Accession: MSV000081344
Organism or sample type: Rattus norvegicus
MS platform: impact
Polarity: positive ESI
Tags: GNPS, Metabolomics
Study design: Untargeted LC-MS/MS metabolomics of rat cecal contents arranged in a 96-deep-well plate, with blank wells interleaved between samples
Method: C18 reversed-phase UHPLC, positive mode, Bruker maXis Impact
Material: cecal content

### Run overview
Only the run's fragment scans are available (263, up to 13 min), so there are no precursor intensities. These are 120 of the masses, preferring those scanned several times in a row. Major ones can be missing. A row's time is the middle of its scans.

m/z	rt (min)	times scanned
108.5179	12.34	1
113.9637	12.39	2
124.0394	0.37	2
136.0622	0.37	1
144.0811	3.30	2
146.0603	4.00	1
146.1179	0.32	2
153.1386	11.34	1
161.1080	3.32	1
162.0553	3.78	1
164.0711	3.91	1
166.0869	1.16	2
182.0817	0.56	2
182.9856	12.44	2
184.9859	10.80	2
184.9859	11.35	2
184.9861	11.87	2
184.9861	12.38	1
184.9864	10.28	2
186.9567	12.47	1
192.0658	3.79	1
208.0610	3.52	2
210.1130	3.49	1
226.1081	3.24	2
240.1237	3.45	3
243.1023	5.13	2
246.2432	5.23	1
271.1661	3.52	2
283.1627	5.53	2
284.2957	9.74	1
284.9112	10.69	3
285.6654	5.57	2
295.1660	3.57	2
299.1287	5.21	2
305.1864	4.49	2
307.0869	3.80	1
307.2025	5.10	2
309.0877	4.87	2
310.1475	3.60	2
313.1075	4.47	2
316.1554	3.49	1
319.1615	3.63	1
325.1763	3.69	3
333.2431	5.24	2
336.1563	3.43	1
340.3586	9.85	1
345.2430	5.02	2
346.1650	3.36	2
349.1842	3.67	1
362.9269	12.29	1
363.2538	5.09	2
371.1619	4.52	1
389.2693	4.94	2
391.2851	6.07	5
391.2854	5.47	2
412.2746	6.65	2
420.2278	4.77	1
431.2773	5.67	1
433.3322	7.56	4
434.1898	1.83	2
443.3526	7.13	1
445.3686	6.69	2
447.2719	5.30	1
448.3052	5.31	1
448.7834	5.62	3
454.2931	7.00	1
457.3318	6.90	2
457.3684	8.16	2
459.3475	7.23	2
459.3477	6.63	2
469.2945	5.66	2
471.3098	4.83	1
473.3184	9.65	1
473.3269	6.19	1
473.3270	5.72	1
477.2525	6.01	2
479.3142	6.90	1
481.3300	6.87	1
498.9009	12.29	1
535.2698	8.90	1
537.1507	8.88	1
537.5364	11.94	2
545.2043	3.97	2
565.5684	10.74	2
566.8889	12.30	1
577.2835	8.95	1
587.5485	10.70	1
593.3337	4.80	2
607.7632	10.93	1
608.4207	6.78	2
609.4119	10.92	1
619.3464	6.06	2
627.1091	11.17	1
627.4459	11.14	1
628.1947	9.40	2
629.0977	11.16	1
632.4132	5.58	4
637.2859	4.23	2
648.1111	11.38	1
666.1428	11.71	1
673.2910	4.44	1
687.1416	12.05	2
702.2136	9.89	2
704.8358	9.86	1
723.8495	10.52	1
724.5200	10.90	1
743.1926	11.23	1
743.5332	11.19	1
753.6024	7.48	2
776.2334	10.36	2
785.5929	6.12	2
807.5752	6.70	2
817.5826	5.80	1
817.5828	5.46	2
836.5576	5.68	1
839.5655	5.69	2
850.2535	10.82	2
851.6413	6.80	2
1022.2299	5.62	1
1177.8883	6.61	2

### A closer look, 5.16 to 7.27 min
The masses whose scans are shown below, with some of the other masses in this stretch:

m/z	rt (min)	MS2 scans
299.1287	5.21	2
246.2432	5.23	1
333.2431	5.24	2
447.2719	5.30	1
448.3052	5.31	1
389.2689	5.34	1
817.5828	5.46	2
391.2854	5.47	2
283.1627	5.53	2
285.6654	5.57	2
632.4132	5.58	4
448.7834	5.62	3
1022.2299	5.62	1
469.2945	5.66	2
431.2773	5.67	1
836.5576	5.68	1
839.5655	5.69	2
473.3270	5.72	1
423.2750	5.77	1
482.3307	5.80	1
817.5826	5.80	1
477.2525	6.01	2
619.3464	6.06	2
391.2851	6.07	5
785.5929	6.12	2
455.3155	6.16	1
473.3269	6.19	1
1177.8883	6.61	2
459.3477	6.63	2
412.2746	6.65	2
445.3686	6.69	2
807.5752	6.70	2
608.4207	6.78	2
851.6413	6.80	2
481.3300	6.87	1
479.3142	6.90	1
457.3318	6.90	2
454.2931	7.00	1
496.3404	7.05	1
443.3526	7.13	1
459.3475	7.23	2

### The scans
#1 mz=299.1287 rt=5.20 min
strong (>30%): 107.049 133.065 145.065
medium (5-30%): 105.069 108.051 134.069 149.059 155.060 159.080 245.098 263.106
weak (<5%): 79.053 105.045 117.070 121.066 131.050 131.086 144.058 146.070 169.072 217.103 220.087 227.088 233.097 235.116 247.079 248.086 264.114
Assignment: [M+H]+ of C18H18O4, probably Enterolactone, O=C1OCC(Cc2cccc(O)c2)C1Cc1cccc(O)c1. Class: Furanoid lignans.
Ranked candidates for C18H18O4 [M+H]+:
  Enterolactone, O=C1OCC(Cc2cccc(O)c2)C1Cc1cccc(O)c1, p=76%
  not listed, p=24%
Peaks:
  105.069 C8H9+
  107.049 C7H7O+ from *Cc1cccc(O)c1
  133.065 C9H9O+
  145.065 C10H9O+
  159.080 C11H11O+

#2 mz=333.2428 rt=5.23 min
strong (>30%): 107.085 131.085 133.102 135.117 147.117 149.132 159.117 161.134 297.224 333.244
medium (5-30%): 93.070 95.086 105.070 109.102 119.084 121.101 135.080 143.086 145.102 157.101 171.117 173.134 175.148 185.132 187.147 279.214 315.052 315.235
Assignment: Ion formula C21H33O3+; adduct and structure open.
Ranked candidates for C21H32O3 [M+H]+:
  21-Hydroxypregnenolone, CC12CCC(O)CC1=CCC1C2CCC2(C)C(C(=O)CO)CCC12, p=7%
  5beta-dihydrodeoxycorticosterone, CC12CCC(=O)CC1CCC1C2CCC2(C)C(C(=O)CO)CCC12, p=3%
  not listed, p=90%
Peaks:
  93.070 C7H9+
  95.086 C7H11+
  105.070 C8H9+
  107.085 C8H11+
  109.102 C8H13+
  121.101 C9H13+
  131.085 C10H11+
  133.102 C10H13+
  135.080 C9H11O+
  135.117 C10H15+
  143.086 C11H11+
  145.102 C11H13+
  147.117 C11H15+
  149.132 C11H17+
  157.101 C12H13+
  159.117 C12H15+
  171.117 C13H15+
  175.148 C13H19+
  185.132 C14H17+
  333.244 C21H33O3+ (precursor)

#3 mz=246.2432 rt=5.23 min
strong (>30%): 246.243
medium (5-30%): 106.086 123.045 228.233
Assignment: Ion formula C14H32NO2+; adduct and structure open.
Ranked candidates for C14H28O2 [M+NH4]+:
  Myristic acid, CCCCCCCCCCCCCC(=O)O, p=27%
  not listed, p=73%
Peaks:
  106.086 C4H12NO2+
  228.233 C14H30NO+
  246.243 C14H32NO2+ (precursor)

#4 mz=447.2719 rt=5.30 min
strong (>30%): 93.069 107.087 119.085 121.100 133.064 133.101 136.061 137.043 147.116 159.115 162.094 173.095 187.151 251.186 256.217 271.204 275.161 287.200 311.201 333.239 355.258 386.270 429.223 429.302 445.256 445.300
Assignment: Tentative composition C24H40NaO6+.

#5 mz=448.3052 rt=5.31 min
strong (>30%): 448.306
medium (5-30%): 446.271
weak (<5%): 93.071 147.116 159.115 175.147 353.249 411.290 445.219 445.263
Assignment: Tentative composition C26H42NO5+. A better scan would help confirm this.

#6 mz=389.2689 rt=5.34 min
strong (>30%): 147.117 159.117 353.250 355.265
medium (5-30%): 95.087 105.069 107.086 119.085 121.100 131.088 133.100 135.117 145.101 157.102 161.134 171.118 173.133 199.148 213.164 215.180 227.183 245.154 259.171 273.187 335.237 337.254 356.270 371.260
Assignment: Ion formula C24H37O4+; adduct and structure open.

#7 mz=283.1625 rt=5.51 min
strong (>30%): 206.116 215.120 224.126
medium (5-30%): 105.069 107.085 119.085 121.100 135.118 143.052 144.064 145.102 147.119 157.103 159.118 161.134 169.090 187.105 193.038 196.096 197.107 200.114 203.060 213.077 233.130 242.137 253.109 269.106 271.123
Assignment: Unknown.

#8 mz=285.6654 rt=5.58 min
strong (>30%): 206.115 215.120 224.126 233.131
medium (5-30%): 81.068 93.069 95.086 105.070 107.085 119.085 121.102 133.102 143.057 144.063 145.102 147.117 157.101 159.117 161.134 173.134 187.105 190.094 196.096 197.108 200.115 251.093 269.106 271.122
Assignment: No confident match or formula.

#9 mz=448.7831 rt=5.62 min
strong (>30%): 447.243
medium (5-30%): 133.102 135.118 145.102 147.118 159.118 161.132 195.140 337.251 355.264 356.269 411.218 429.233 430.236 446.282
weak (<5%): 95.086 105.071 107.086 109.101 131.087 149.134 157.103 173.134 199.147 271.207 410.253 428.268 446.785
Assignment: Low-mass fragments fit 161.132 C12H17+, 159.118 C12H15+, 147.118 C11H15+, 145.102 C11H13+, 135.118 C10H15+, 133.102 C10H13+.

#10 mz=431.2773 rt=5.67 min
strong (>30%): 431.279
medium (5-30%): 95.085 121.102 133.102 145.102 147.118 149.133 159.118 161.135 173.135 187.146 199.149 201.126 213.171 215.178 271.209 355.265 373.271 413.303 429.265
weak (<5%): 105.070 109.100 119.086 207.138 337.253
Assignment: Ion formula C24H40NaO5+; adduct and structure open.
Peaks:
  105.070 C8H9+
  119.086 C9H11+
  121.102 C9H13+
  133.102 C10H13+
  149.133 C11H17+
  159.118 C12H15+
  199.149 C15H19+
  201.126 C12H18NaO+
  207.138 C13H19O2+
  337.253 C24H33O+
  355.265 C24H35O2+
  373.271 C22H38NaO3+
  431.279 C24H40NaO5+ (precursor)

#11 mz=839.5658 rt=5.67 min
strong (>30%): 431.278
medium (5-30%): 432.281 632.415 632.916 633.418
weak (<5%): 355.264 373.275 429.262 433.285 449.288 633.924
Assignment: Ion formula C48H80NaO10+; adduct and structure open. Class: Steroids and steroid derivatives.

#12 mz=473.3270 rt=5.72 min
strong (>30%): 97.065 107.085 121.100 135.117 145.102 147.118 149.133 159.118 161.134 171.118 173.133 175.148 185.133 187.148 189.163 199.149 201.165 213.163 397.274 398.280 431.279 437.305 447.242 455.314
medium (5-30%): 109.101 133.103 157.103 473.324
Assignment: Ion formula C29H45O5+; adduct and structure open.
Peaks:
  97.065 C6H9O+
  107.085 C8H11+
  109.101 C8H13+
  121.100 C9H13+
  135.117 C10H15+
  145.102 C11H13+
  149.133 C11H17+
  159.118 C12H15+
  161.134 C12H17+
  171.118 C13H15+
  173.133 C13H17+
  175.148 C13H19+
  185.133 C14H17+
  187.148 C14H19+
  189.163 C14H21+
  199.149 C15H19+
  397.274 C26H37O3+
  431.279 C26H39O5+
  437.305 C29H41O3+
  455.314 C29H43O4+
  473.324 C29H45O5+ (precursor)

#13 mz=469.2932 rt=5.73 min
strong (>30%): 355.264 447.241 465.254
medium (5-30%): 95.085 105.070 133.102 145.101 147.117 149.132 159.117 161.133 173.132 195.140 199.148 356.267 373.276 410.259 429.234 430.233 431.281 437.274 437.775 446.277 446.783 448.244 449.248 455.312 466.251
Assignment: Low-mass fragments fit 173.132 C13H17+, 161.133 C12H17+, 159.117 C12H15+, 147.117 C11H15+, 145.101 C11H13+, 105.070 C8H9+, 95.085 C7H11+.

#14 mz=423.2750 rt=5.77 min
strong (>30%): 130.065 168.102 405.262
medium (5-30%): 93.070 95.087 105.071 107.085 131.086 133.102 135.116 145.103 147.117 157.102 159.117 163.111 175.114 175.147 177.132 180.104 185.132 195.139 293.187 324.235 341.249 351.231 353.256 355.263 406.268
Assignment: Ion formula C24H39O6+; adduct and structure open. A better scan would help confirm this.

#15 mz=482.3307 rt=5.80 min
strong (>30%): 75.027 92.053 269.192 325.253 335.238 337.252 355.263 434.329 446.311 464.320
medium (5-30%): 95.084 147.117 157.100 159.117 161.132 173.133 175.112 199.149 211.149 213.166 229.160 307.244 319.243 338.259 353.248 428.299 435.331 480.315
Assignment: C27H48NO4S+; most likely C27H47NO4S as [M+H]+. No structure assigned. Class: Steroids and steroid derivatives.
Ranked candidates for C27H47NO4S [M+H]+:
  CSCCNC(=O)CCC(C)C1CCC2C3C(O)C(O)C4CC(O)CCC4(C)C3CCC12C, p=50%
  CSCCNC(=O)CCC(C)C1CCC2C3C(O)CC4CC(O)CCC4(C)C3CC(O)C12C, p=11%
  CSCCNC1CCC2(C)C(C1)CC(O)C1C2CC(O)C2(C)C(C(C)CCC(=O)O)CCC12, p=4%
  not listed, p=35%
Peaks:
  75.027 C3H7S+
  92.053 C3H10NS+
  147.117 C11H15+
  159.117 C12H15+
  161.132 C12H17+
  173.133 C13H17+
  175.112 C12H15O+
  199.149 C15H19+
  211.149 C16H19+
  229.160 C16H21O+
  319.243 C24H31+
  335.238 C24H31O+
  337.252 C24H33O+
  353.248 C24H33O2+
  355.263 C24H35O2+
  428.299 C27H42NOS+
  446.311 C27H44NO2S+
  464.320 C27H46NO3S+

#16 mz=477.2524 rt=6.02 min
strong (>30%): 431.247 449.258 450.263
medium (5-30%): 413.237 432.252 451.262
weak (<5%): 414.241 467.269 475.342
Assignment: Precursor loses CO to 449.258, CH2O2 to 431.247.

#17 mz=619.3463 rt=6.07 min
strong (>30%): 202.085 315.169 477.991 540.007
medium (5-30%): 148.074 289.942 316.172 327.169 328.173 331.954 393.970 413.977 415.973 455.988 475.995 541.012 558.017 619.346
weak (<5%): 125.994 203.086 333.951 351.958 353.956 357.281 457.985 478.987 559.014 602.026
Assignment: Tentative composition C33H48N4NaO6+. A better scan would help confirm this. Some main peaks are unassigned, so the spectrum may be mixed.

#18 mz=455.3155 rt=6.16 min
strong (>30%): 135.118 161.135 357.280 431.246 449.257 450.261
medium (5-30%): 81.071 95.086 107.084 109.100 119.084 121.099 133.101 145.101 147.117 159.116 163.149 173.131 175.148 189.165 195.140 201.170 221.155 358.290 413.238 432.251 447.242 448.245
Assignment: Low-mass fragments fit 163.149 C12H19+, 147.117 C11H15+, 145.101 C11H13+, 133.101 C10H13+, 95.086 C7H11+, 81.071 C6H9+.

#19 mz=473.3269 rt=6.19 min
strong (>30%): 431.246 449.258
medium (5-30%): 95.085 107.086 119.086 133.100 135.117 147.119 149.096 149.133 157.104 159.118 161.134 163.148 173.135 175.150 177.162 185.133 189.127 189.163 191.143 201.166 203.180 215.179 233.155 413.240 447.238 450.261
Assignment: Ion formula C29H45O5+; adduct and structure open. A better scan would help confirm this. Some main peaks are unassigned, so the spectrum may be mixed.

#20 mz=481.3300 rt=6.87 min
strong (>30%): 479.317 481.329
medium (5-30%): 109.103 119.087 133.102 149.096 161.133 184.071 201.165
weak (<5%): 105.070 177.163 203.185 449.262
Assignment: Tentative composition C24H50O7P+. Possibly formed in the source.

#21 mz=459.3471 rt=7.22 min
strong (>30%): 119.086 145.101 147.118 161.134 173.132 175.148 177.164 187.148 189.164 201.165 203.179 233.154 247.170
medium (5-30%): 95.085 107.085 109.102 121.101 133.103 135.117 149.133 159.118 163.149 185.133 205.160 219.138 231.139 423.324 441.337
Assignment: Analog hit: ilexgeninA | CC1CCC2(C(=O)O)CCC3(C)C(=CCC4C5(C)CCC(O)C(C)(C(=O)O)C5CCC43C)C2C1(C)O | [M+H]+ | delta -43.9898 | -CO2. Formula C29H46O4, [M+H]+. Treat the relationship as a lead only.
Peaks:
  95.085 C7H11+
  107.085 C8H11+
  109.102 C8H13+
  119.086 C9H11+
  121.101 C9H13+
  135.117 C10H15+
  145.101 C11H13+
  147.118 C11H15+
  149.133 C11H17+
  159.118 C12H15+
  163.149 C12H19+
  173.132 C13H17+
  175.148 C13H19+
  177.164 C13H21+
  185.133 C14H17+
  187.148 C14H19+
  189.164 C14H21+
  201.165 C15H21+
  203.179 C15H23+
  219.138 C14H19O2+
  247.170 C16H23O2+
  441.337 C29H45O3+

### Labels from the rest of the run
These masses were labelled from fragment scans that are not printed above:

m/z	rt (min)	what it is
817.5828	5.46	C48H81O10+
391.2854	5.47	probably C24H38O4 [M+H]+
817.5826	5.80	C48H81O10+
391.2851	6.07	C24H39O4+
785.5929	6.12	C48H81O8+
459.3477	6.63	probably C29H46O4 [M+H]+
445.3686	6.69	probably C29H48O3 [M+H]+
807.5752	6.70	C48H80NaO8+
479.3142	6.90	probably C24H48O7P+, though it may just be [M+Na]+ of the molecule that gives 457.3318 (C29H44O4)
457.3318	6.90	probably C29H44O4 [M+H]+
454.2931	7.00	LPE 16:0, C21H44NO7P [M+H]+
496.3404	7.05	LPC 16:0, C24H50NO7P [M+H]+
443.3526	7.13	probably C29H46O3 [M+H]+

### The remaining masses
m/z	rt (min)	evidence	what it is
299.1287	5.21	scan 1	likely Enterolactone, C18H18O4 [M+H]+
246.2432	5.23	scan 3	C14H32NO2+
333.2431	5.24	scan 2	C21H33O3+
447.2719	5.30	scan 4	tentatively C24H40NaO6+
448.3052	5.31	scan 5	tentatively C26H42NO5+
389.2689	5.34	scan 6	probably C24H37O4+
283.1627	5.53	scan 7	not assigned
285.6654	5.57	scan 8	not assigned
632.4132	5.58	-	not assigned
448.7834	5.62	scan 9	not assigned
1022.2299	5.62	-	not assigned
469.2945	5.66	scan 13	not assigned
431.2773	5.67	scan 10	C24H40NaO5+
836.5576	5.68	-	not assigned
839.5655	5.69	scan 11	C48H80NaO10+
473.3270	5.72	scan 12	C29H45O5+
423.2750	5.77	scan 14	probably C24H39O6+
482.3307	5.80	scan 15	probably C27H47NO4S [M+H]+
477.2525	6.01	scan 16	not assigned
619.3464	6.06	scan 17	tentatively C33H48N4NaO6+ (the spectrum may be mixed)
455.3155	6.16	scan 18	not assigned
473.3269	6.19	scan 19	probably C29H45O5+ (the spectrum may be mixed)
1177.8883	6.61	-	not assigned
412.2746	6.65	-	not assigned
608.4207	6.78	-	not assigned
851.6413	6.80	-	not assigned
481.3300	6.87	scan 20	tentatively C24H50O7P+
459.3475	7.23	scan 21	probably C29H46O4 [M+H]+